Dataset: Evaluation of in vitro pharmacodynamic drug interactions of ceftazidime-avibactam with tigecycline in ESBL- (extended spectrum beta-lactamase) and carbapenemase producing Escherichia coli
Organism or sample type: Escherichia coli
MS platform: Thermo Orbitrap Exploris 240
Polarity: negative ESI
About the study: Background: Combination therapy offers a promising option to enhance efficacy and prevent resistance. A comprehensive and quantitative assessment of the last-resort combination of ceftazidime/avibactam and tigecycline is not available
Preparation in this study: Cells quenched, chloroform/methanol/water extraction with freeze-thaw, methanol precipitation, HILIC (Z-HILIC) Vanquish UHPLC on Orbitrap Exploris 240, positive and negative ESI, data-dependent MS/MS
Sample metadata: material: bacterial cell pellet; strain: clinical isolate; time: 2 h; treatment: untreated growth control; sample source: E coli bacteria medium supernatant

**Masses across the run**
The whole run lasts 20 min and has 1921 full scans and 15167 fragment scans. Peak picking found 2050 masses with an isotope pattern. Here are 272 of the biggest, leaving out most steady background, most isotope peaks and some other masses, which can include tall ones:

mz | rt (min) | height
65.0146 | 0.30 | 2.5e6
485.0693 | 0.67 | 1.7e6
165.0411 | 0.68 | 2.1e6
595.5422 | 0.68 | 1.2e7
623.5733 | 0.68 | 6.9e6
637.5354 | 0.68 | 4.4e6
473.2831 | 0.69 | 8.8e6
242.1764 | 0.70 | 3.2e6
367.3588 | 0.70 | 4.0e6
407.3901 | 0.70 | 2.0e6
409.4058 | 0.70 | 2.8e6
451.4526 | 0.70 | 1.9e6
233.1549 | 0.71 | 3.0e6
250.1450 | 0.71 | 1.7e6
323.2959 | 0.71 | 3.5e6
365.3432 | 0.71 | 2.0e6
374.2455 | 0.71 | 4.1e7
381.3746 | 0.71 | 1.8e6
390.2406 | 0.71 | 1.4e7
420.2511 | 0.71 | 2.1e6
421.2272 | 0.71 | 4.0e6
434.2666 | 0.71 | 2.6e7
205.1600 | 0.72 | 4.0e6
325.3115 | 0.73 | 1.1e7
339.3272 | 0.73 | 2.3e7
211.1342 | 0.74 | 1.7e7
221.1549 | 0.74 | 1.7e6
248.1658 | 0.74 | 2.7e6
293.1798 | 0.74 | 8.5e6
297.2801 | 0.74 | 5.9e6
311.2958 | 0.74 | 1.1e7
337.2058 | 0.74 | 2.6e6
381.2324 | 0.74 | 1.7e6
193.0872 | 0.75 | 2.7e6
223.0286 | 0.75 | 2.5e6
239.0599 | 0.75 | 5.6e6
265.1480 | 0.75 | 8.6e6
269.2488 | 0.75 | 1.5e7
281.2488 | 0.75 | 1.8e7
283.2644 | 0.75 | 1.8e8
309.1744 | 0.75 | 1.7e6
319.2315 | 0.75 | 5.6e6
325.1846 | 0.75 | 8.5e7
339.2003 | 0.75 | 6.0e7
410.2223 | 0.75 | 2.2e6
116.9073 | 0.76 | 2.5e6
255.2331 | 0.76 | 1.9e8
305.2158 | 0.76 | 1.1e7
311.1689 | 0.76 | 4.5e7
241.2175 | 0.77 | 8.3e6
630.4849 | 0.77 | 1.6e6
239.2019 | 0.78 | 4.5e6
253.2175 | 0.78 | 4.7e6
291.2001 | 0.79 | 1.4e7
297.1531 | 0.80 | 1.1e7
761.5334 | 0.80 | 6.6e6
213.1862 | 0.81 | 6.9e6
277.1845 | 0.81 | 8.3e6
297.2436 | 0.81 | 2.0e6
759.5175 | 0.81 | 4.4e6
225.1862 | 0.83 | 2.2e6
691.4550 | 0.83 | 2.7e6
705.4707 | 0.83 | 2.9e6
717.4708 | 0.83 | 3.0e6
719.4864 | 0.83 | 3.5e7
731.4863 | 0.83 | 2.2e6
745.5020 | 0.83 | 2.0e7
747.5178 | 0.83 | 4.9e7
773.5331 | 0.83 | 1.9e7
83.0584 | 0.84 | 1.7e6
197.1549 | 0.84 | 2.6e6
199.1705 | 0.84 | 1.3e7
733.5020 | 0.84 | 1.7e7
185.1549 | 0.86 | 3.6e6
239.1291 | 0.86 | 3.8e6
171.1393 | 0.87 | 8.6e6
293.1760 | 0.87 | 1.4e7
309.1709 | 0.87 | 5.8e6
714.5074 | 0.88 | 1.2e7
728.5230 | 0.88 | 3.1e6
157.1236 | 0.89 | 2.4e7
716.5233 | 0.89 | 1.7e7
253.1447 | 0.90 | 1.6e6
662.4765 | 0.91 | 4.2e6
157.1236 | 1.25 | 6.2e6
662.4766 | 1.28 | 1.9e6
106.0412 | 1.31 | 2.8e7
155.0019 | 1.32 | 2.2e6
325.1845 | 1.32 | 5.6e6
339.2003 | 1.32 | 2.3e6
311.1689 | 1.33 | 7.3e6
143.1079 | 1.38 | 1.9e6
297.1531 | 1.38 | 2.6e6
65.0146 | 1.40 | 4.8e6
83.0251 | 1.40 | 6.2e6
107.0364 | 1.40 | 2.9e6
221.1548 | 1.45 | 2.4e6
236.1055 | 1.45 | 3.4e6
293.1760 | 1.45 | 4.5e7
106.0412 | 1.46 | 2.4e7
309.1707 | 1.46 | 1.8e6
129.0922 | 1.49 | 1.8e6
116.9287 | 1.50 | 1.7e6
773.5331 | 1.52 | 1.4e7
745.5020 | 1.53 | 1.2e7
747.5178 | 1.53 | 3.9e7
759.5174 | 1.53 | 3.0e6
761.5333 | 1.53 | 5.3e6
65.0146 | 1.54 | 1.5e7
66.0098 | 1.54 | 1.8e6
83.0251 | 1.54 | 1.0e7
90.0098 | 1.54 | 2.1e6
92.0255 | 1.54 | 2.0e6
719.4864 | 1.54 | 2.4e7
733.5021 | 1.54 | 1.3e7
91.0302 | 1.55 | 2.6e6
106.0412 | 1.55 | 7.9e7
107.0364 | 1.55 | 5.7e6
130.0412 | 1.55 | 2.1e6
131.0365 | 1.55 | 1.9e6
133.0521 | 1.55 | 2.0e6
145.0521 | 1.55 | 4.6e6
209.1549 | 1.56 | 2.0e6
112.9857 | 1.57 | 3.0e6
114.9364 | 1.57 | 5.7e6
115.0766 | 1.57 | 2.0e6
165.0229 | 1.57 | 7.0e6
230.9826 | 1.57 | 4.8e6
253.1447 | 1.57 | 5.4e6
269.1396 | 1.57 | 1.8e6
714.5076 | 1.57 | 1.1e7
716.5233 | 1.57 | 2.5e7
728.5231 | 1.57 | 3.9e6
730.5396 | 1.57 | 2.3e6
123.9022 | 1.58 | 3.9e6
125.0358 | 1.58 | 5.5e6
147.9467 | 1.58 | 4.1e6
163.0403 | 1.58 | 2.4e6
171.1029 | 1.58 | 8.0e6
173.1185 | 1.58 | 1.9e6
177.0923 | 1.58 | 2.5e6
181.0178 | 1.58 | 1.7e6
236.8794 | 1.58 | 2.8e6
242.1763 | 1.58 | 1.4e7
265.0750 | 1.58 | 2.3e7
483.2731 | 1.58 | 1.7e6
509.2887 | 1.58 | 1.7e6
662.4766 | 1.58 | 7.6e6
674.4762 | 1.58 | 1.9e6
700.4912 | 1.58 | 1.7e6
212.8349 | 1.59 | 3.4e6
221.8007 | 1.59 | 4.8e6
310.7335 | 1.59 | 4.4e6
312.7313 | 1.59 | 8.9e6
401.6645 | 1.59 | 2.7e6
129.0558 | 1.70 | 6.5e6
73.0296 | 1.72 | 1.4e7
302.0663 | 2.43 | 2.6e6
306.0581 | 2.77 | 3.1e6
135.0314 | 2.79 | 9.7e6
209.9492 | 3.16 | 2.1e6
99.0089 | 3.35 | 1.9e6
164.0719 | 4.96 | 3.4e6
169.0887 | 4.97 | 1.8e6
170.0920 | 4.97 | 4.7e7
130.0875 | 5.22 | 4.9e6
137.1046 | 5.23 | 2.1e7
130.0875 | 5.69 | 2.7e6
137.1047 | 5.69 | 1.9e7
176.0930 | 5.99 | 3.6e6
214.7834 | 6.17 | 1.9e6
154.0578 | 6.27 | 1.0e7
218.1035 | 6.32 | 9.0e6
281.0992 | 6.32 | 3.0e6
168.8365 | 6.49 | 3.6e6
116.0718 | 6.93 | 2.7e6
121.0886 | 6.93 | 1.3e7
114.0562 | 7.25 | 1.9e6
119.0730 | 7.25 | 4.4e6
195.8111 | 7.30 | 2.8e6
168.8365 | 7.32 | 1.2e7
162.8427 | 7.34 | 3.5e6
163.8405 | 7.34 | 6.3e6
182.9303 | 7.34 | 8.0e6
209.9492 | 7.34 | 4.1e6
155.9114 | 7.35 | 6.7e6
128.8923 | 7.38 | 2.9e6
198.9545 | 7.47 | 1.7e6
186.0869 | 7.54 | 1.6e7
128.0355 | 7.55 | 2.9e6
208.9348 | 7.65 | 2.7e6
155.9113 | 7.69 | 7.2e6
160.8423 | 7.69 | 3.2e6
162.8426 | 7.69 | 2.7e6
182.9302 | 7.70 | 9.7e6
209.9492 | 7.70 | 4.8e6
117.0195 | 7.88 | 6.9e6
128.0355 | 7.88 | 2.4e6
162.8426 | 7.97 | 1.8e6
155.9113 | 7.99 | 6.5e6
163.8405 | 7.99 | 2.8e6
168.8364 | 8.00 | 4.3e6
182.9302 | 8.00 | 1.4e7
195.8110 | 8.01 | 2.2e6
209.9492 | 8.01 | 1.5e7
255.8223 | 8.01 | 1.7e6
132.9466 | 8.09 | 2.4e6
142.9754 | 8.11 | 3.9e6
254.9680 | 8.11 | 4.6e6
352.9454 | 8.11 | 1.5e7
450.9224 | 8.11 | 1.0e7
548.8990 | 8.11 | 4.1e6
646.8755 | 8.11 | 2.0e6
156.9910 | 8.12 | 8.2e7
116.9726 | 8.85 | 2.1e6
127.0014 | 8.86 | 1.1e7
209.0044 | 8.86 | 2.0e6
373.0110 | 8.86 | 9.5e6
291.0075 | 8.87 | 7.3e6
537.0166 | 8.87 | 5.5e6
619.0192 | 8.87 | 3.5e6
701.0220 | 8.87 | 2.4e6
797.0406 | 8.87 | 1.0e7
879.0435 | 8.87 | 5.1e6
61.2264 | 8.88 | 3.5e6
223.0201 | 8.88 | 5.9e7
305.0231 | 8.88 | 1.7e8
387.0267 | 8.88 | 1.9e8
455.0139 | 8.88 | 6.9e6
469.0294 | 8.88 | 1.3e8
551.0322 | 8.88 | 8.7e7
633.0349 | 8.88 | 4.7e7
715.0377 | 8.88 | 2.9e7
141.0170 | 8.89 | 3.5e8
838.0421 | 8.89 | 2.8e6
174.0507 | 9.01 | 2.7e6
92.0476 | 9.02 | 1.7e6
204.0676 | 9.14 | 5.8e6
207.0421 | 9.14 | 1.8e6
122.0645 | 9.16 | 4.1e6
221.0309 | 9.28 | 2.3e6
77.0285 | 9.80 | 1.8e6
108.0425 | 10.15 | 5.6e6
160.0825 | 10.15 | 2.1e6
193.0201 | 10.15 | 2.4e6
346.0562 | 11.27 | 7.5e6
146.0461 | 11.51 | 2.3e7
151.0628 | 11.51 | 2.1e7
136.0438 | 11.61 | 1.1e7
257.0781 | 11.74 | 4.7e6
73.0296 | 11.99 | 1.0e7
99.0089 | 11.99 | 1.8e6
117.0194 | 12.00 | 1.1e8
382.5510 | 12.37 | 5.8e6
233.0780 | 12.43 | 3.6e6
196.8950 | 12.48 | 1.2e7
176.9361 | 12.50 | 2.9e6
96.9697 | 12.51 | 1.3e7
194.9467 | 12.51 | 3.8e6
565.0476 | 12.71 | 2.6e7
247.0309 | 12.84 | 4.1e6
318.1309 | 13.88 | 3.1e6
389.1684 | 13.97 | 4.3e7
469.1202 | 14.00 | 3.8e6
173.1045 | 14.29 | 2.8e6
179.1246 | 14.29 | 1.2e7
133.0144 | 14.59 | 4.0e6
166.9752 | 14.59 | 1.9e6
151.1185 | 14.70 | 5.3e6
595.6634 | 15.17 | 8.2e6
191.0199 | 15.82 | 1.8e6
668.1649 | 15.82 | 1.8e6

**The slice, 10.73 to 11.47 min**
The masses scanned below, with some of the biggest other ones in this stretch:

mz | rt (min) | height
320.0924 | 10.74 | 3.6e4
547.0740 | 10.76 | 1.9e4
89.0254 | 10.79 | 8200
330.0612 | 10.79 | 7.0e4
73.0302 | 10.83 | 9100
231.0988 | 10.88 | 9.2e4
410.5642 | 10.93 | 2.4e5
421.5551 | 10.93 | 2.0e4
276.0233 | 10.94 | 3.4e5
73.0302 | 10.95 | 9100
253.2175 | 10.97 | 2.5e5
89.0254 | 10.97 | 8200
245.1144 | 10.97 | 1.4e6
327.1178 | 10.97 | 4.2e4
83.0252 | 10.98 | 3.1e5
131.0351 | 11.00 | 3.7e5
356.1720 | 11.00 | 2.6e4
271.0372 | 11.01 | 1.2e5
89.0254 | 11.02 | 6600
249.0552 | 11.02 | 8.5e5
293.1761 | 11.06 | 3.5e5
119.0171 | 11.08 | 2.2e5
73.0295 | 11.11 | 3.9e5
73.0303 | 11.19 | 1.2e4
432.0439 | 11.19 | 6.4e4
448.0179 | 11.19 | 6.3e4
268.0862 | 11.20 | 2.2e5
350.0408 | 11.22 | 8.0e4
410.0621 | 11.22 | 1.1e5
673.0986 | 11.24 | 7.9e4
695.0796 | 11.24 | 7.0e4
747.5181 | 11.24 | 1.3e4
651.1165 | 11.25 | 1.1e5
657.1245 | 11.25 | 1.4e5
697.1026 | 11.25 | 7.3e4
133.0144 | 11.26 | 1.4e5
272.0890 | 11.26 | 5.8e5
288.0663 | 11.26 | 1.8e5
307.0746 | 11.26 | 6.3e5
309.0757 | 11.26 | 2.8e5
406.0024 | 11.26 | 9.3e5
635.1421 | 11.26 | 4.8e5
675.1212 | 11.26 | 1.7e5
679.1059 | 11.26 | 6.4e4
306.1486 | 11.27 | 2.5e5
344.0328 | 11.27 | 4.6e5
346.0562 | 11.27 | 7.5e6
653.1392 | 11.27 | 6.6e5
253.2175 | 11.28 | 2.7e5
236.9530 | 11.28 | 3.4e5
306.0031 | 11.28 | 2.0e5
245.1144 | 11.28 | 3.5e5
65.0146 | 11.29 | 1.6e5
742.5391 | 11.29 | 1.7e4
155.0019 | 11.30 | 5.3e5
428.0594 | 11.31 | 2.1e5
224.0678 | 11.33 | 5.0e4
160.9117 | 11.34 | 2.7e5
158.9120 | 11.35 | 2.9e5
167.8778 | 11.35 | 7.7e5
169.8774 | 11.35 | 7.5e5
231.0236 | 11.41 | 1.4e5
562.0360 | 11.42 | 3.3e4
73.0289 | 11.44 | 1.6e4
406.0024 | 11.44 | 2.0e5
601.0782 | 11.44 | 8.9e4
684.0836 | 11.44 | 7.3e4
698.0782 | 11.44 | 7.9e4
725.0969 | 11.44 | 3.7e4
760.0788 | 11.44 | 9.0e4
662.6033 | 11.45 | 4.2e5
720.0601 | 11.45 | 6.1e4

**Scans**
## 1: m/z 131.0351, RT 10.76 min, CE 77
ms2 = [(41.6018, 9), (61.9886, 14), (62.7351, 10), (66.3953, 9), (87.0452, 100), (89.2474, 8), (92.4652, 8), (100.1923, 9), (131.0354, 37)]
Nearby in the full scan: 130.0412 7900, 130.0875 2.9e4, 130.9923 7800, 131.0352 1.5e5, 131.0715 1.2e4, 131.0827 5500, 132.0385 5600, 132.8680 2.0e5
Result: The ion is C5H7O4-. Likely class: Fatty Acyls.
Assigned peaks:
87.0452 C4H7O2- loss of CO2
131.0354 precursor

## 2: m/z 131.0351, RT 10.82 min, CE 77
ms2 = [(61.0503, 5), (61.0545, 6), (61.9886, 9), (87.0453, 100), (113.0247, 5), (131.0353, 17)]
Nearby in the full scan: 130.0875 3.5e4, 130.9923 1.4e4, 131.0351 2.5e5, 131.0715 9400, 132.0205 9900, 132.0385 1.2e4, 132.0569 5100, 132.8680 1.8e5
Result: The ion is C5H7O4-.
Assigned peaks:
87.0453 C4H7O2- loss of CO2
113.0247 C5H5O3- loss of H2O
131.0353 precursor

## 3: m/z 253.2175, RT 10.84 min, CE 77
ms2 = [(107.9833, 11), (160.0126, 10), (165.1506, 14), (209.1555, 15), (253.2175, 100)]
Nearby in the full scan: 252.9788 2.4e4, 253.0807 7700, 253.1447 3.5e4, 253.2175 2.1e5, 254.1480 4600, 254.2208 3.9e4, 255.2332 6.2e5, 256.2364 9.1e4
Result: Likely formula C16H30O2 ([M-H]-, ion C16H29O2-).

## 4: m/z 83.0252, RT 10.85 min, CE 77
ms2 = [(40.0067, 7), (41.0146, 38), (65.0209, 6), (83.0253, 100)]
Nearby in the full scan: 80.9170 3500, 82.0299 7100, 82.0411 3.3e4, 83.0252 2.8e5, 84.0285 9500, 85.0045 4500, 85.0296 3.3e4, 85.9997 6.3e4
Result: Likely formula C3H4N2O ([M-H]-, ion C3H3N2O-).
Candidates for C3H4N2O [M-H]-, with the chance of each:
0.11 N-cyanoacetamide, CC(=O)NC#N
0.89 other

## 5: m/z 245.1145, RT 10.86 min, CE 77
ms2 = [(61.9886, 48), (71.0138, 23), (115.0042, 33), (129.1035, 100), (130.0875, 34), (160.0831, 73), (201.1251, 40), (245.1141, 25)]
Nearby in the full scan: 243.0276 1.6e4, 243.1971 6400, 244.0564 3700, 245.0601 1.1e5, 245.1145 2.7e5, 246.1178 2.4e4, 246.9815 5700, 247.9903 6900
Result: The ion is C10H17N2O5-.
Assigned peaks:
71.0138 C3H3O2-
115.0042 C4H3O4-
129.1035 C6H13N2O-
130.0875 C6H12NO2-
201.1251 C9H17N2O3- loss of CO2
245.1141 precursor

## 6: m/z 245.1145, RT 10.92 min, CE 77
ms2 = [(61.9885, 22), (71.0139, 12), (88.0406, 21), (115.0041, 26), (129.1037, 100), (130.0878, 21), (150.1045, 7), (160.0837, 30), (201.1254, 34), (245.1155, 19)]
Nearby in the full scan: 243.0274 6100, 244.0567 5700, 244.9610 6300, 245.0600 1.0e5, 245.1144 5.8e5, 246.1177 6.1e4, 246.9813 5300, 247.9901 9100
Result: The ion is C10H17N2O5-. Likely class: Carboxylic acids and derivatives.
Assigned peaks:
71.0139 C3H3O2-
88.0406 C3H6NO2-
115.0041 C4H3O4-
129.1037 C6H13N2O-
130.0878 C6H12NO2-
201.1254 C9H17N2O3- loss of CO2
245.1155 precursor

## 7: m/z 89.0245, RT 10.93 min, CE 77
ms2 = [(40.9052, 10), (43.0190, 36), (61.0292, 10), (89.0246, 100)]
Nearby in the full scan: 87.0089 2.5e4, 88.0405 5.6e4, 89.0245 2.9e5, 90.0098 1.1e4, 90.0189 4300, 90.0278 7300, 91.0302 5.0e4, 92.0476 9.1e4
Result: The ion is C3H5O3-.
Assigned peaks:
43.0190 C2H3O- loss of CH2O2
61.0292 C2H5O2- loss of CO
89.0246 precursor

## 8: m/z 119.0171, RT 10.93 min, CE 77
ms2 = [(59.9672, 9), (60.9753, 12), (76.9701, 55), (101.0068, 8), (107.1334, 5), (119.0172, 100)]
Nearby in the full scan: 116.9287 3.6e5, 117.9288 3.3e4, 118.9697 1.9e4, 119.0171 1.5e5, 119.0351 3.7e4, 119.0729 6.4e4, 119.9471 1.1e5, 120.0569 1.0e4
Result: Ion formula probably C4H7O2S-.
Assigned peaks:
60.9753 CHOS- loss of C3H6O
76.9701 CHO2S- loss of C3H6
101.0068 C4H5OS- loss of H2O
119.0172 precursor

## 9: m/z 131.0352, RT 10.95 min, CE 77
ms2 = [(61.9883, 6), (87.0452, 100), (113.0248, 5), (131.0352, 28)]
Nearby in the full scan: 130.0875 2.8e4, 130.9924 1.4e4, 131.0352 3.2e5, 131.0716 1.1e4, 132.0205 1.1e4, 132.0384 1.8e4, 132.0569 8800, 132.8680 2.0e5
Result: Likely formula C5H8O4 ([M-H]-, ion C5H7O4-).
Candidates for C5H8O4 [M-H]-, with the chance of each:
0.40 Glutaric acid, O=C(O)CCCC(=O)O
0.15 Methylsuccinic acid, CC(CC(=O)O)C(=O)O
0.45 other
Assigned peaks:
87.0452 C4H7O2- loss of CO2
113.0248 C5H5O3- loss of H2O
131.0352 precursor

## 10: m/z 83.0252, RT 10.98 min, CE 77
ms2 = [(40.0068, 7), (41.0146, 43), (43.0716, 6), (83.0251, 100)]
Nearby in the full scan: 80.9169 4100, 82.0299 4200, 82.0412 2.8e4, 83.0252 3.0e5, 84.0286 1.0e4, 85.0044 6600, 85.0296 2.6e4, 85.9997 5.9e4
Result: Likely formula C3H4N2O ([M-H]-, ion C3H3N2O-).

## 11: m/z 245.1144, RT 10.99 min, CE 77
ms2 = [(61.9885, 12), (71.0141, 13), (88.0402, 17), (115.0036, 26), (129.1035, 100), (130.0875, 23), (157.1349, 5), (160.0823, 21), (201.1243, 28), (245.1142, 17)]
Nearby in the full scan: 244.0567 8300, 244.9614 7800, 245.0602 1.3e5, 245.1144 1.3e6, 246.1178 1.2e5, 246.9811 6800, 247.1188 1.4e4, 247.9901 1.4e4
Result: The ion is C10H17N2O5-. Likely class: Carboxylic acids and derivatives.
Assigned peaks:
71.0141 C3H3O2-
88.0402 C3H6NO2-
115.0036 C4H3O4-
129.1035 C6H13N2O-
130.0875 C6H12NO2-
157.1349 C8H17N2O- loss of C2O4
201.1243 C9H17N2O3- loss of CO2
245.1142 precursor

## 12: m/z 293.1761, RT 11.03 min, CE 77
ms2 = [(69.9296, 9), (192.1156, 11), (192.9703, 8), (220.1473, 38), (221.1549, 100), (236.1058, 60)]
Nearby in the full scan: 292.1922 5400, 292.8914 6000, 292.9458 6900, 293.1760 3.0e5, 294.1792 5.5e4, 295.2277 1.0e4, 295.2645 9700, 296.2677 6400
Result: C17H25O4- fits the precursor's mass; [M+CH3COO]- of C15H22O2. Structure not assigned.
Assigned peaks:
192.1156 C12H16O2-•
220.1473 C14H20O2-•
221.1549 C14H21O2- loss of C3H4O2
236.1058 C13H16O4-•

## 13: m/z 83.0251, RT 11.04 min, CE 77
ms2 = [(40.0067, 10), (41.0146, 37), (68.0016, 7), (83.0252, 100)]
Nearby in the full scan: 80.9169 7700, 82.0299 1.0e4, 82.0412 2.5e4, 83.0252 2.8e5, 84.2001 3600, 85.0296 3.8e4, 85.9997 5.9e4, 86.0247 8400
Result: Likely formula C3H4N2O ([M-H]-, ion C3H3N2O-).
Candidates for C3H4N2O [M-H]-, with the chance of each:
0.43 N-cyanoacetamide, CC(=O)NC#N
0.57 other
Assigned peaks:
68.0016 C2N2O-•
83.0252 precursor

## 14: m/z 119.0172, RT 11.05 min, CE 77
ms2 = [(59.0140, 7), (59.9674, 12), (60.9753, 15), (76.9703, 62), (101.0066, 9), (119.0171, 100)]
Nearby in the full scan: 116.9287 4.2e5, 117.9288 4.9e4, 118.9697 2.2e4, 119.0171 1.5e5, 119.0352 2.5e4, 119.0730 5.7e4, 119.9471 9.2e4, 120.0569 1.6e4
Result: Ion formula probably C4H7O2S-.
Assigned peaks:
59.0140 C2H3O2- loss of C2H4S
60.9753 CHOS- loss of C3H6O
76.9703 CHO2S- loss of C3H6
101.0066 C4H5OS- loss of H2O
119.0171 precursor

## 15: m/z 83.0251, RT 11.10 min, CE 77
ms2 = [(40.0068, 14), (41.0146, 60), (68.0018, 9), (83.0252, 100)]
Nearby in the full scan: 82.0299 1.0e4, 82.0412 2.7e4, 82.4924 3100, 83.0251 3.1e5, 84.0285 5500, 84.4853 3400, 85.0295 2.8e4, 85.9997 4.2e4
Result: Likely formula C3H4N2O ([M-H]-, ion C3H3N2O-).
Candidates for C3H4N2O [M-H]-, with the chance of each:
0.43 N-cyanoacetamide, CC(=O)NC#N
0.57 other
Assigned peaks:
68.0018 C2N2O-•
83.0252 precursor

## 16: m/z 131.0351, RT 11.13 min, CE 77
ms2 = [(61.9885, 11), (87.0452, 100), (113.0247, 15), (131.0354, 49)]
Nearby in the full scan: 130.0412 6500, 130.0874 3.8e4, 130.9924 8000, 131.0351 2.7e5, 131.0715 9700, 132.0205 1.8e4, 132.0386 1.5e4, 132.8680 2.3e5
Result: The ion is C5H7O4-.
Assigned peaks:
87.0452 C4H7O2- loss of CO2
113.0247 C5H5O3- loss of H2O
131.0354 precursor

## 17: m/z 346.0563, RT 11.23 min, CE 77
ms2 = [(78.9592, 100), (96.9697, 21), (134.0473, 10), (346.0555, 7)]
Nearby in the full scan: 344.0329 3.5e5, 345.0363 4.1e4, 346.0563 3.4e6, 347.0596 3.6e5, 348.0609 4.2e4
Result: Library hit: adenosine 5'-monophosphate; C10H14N5O7P; [M-H]-; Nc1ncnc2c1ncn2C1OC(COP(=O)(O)O)C(O)C1O. The spectrum does not separate it from 3'-AMP (Nc1ncnc2c1ncn2C1OC(CO)C(OP(=O)(O)O)C1O).
Assigned peaks:
78.9592 O3P-
96.9697 H2O4P-
134.0473 C5H4N5-
346.0555 precursor

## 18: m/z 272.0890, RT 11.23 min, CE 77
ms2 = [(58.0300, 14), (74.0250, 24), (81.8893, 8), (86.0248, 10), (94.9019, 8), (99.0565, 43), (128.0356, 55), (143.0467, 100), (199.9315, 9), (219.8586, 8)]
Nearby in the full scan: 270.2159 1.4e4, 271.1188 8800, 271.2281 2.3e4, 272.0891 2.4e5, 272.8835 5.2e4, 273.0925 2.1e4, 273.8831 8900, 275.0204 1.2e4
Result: The ion is C10H14N3O6-. Likely class: Carboxylic acids and derivatives.
Assigned peaks:
58.0300 C2H4NO-
74.0250 C2H4NO2-
86.0248 C3H4NO2-
99.0565 C4H7N2O-
128.0356 C5H6NO3-
143.0467 C5H7N2O3-

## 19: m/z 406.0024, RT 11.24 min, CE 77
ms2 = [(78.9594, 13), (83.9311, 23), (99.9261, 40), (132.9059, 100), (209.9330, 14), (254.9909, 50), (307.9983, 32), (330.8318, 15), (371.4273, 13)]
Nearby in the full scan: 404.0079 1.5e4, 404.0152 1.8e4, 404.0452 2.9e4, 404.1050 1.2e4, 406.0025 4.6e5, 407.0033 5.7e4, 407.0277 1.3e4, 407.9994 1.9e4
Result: Reads as inorganic or metal-containing ion.

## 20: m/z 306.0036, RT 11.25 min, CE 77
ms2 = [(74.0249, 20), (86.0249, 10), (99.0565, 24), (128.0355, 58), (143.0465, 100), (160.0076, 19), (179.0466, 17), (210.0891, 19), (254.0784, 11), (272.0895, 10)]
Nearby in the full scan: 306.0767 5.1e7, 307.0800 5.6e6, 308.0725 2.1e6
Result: Ranked ion formulas (unconfirmed): C8H8N3O8S- 0.93. Top candidate: [M-H]- of C8H9N3O8S. If C8H8N3O8S-: fragment formulas: 160.0076 C5H6NO3S-, 143.0465 C5H7N2O3-, 128.0355 C5H6NO3-, 86.0249 C3H4NO2-, 74.0249 C2H4NO2-. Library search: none. The spectrum may be mixed.

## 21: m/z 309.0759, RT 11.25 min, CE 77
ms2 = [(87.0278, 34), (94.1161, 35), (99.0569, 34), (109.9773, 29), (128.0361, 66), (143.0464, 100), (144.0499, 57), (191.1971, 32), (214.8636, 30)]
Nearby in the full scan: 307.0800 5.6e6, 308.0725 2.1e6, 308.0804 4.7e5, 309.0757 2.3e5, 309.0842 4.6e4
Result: Ion formula probably C10H17N2O7S-. Another ion of the same compound would help confirm this.
Assigned peaks:
87.0278 C4H7S-
99.0569 C4H7N2O-
128.0361 C5H6NO3-
143.0464 C5H7N2O3-
144.0499 C6H10NOS-

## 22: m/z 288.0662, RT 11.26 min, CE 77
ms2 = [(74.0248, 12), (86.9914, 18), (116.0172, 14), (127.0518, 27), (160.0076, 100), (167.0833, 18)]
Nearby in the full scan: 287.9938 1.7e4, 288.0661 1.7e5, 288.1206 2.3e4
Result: Ion formula probably C10H14N3O5S-. This scan alone may not settle the call.
Assigned peaks:
74.0248 C2H4NO2-
86.9914 C3H3OS-
116.0172 C4H6NOS-
127.0518 C5H7N2O2-
160.0076 C5H6NO3S-
167.0833 C8H11N2O2-

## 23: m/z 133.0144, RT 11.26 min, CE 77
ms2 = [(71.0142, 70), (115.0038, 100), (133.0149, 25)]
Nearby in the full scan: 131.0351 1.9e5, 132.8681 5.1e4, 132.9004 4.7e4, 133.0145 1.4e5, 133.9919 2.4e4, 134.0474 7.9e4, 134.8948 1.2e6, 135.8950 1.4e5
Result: The ion is C4H5O5-.
Assigned peaks:
71.0142 C3H3O2- loss of CH2O3
115.0038 C4H3O4- loss of H2O
133.0149 precursor

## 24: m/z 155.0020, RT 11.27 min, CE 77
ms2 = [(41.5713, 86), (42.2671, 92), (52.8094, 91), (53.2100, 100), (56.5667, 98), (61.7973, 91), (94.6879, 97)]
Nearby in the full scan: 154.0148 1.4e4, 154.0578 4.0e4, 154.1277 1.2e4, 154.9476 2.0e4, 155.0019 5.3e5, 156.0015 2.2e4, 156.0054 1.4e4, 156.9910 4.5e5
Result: Ion formula probably C3H7O5S-. This scan alone may not settle the call. Much of the strong signal is not assigned to this ion.

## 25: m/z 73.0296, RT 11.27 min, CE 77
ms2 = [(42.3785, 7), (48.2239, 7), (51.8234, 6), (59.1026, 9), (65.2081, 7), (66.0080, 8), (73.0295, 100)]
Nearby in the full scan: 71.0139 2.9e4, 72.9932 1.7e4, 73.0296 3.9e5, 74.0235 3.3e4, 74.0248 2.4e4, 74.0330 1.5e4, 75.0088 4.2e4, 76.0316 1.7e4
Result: Ion formula probably C3H5O2-. This scan alone may not settle the call.

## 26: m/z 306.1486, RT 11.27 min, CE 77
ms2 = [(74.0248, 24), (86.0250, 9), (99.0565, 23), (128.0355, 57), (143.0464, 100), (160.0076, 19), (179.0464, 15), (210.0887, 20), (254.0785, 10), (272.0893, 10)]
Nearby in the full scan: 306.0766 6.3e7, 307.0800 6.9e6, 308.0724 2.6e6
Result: Formula: undetermined. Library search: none. The spectrum may be mixed.

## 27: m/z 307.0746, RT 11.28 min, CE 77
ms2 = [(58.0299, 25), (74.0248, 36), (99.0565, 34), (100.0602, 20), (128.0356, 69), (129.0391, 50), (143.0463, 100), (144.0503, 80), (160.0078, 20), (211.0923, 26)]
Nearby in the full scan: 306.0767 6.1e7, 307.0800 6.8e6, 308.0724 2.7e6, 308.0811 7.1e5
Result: Formula: undetermined. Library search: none. The spectrum may be mixed.

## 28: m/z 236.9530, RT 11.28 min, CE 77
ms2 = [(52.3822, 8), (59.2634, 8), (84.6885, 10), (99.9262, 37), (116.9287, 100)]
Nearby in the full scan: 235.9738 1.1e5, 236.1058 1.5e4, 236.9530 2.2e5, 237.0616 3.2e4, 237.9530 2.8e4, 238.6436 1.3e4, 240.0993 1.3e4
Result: Reads as inorganic or metal-containing ion. This scan alone may not settle the call.

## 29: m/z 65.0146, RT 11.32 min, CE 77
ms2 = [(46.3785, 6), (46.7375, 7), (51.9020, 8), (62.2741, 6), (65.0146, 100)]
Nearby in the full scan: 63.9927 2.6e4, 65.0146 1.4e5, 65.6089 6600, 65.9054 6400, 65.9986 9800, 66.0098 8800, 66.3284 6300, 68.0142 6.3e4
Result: The ion is C3HN2-. Another ion of the same compound would help confirm this.

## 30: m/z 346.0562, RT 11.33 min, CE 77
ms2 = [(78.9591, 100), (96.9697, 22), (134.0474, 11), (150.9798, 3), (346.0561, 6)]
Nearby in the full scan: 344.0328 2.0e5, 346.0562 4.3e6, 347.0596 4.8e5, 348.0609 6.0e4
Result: [M-H]- of adenosine 5'-monophosphate (C10H14N5O7P); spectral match. Nc1ncnc2c1ncn2C1OC(COP(=O)(O)O)C(O)C1O Ambiguous: 3'-AMP (Nc1ncnc2c1ncn2C1OC(CO)C(OP(=O)(O)O)C1O) fits too.
Assigned peaks:
78.9591 O3P-
96.9697 H2O4P-
134.0474 C5H4N5-
150.9798 C3H4O5P-
346.0561 precursor

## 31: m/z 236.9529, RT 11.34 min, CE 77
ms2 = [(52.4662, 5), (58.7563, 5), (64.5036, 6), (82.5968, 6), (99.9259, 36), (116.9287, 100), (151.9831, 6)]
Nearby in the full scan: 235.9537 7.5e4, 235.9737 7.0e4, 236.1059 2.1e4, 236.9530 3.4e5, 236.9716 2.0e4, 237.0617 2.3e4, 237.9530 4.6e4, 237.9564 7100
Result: Reads as inorganic or metal-containing ion. This scan alone may not settle the call.

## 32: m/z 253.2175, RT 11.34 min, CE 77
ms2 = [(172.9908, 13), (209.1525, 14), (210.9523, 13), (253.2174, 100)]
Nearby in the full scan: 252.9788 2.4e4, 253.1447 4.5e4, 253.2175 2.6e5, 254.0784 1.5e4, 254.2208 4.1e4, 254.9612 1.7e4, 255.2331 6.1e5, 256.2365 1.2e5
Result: Likely formula C16H30O2 ([M-H]-, ion C16H29O2-).

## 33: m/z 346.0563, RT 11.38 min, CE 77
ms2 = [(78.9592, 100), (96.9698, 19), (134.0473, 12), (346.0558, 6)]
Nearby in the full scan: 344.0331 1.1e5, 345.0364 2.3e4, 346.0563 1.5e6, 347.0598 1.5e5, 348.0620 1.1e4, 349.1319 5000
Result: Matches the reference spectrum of adenosine 5'-monophosphate. Formula C10H14N5O7P, ion [M-H]-, structure OP(=O)(O)OCC1OC(n2cnc3c(N)ncnc32)C(O)C1O. Alternative with the same formula: 3'-AMP (Nc1ncnc2c1ncn2C1OC(CO)C(OP(=O)(O)O)C1O).
Assigned peaks:
78.9592 O3P-
96.9698 H2O4P-
134.0473 C5H4N5-
346.0558 precursor

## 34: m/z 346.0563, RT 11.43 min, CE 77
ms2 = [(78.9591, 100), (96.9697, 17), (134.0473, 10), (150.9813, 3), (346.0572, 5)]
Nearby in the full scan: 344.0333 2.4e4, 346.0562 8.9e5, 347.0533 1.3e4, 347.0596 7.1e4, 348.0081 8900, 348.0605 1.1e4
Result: [M-H]-, C10H14N5O7P, c1nc(N)c2ncn(C3OC(COP(=O)(O)O)C(O)C3O)c2n1, adenosine 5'-monophosphate [level 2] Ambiguous: 3'-AMP (Nc1ncnc2c1ncn2C1OC(CO)C(OP(=O)(O)O)C1O) fits too.
Assigned peaks:
78.9591 O3P-
96.9697 H2O4P-
134.0473 C5H4N5-
346.0572 precursor

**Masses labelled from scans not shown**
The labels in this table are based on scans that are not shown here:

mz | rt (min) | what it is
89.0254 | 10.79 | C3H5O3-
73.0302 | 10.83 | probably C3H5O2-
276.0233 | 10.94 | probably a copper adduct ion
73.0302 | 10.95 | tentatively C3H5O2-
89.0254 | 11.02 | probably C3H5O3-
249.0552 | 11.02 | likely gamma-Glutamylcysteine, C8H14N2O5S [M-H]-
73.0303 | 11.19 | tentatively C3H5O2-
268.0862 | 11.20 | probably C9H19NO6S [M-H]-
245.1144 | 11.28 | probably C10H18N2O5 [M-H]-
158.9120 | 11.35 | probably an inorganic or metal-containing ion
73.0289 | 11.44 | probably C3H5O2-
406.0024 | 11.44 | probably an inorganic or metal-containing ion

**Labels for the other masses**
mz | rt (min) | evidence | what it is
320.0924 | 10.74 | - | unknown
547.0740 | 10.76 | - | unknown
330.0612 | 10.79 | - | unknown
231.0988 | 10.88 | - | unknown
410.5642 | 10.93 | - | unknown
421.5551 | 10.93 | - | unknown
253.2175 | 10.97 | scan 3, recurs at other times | probably C16H30O2 [M-H]- (perhaps background, or a peak's tail)
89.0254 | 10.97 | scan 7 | C3H5O3-
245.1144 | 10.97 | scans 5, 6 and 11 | C10H17N2O5-
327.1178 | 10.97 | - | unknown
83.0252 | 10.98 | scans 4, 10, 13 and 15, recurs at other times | probably C3H4N2O [M-H]- (perhaps background, or a peak's tail)
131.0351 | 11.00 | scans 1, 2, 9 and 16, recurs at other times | probably C5H8O4 [M-H]- (perhaps background, or a peak's tail)
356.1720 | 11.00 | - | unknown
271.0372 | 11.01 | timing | probably [M+Na-2H]- of the molecule that gives 249.0552 (likely gamma-Glutamylcysteine)
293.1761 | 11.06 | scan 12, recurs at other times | probably C15H22O2 [M+CH3COO]- (perhaps background, or a peak's tail)
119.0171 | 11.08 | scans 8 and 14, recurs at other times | tentatively C4H7O2S- (perhaps background, or a peak's tail)
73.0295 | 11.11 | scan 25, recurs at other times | tentatively C3H5O2- (perhaps background, or a peak's tail)
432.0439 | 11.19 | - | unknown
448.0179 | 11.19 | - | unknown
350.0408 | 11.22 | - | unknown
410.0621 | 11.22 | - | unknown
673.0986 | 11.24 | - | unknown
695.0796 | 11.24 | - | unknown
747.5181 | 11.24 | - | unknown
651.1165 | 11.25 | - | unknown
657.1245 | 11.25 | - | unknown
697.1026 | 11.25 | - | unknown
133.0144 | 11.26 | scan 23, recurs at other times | C4H5O5- (perhaps background, or a peak's tail)
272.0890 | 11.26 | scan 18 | C10H14N3O6-
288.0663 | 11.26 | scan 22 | tentatively C10H14N3O5S-
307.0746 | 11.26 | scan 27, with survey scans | probably an isotope peak of 306.0767
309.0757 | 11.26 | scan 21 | tentatively C10H17N2O7S-
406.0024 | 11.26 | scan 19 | probably an inorganic or metal-containing ion
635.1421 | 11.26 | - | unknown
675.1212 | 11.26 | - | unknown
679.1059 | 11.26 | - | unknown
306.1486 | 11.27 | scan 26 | unknown
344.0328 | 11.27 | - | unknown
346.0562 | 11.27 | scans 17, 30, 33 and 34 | putatively adenosine 5'-monophosphate or an isomer, C10H14N5O7P [M-H]-
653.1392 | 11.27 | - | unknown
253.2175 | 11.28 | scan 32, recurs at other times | probably C16H30O2 [M-H]- (perhaps background, or a peak's tail)
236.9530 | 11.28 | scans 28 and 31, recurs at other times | probably an inorganic or metal-containing ion (perhaps background, or a peak's tail)
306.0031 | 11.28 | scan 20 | unknown
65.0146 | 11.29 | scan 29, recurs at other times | probably C3HN2- (perhaps background, or a peak's tail)
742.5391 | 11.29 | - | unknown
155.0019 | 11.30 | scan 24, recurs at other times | tentatively C3H7O5S- (the spectrum may be mixed) (perhaps background, or a peak's tail)
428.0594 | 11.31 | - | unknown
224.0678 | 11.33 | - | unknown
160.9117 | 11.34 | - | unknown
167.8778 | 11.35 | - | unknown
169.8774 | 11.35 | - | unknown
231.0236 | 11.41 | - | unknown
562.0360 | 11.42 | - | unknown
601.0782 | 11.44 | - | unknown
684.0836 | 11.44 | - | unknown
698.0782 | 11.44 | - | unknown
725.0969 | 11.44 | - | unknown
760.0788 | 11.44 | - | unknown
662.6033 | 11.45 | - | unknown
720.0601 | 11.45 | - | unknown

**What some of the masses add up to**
- At 11.02 min, 2 masses probably come from one molecule, likely gamma-Glutamylcysteine (C8H14N2O5S): 249.0552 [M-H]- and 271.0372 [M+Na-2H]-.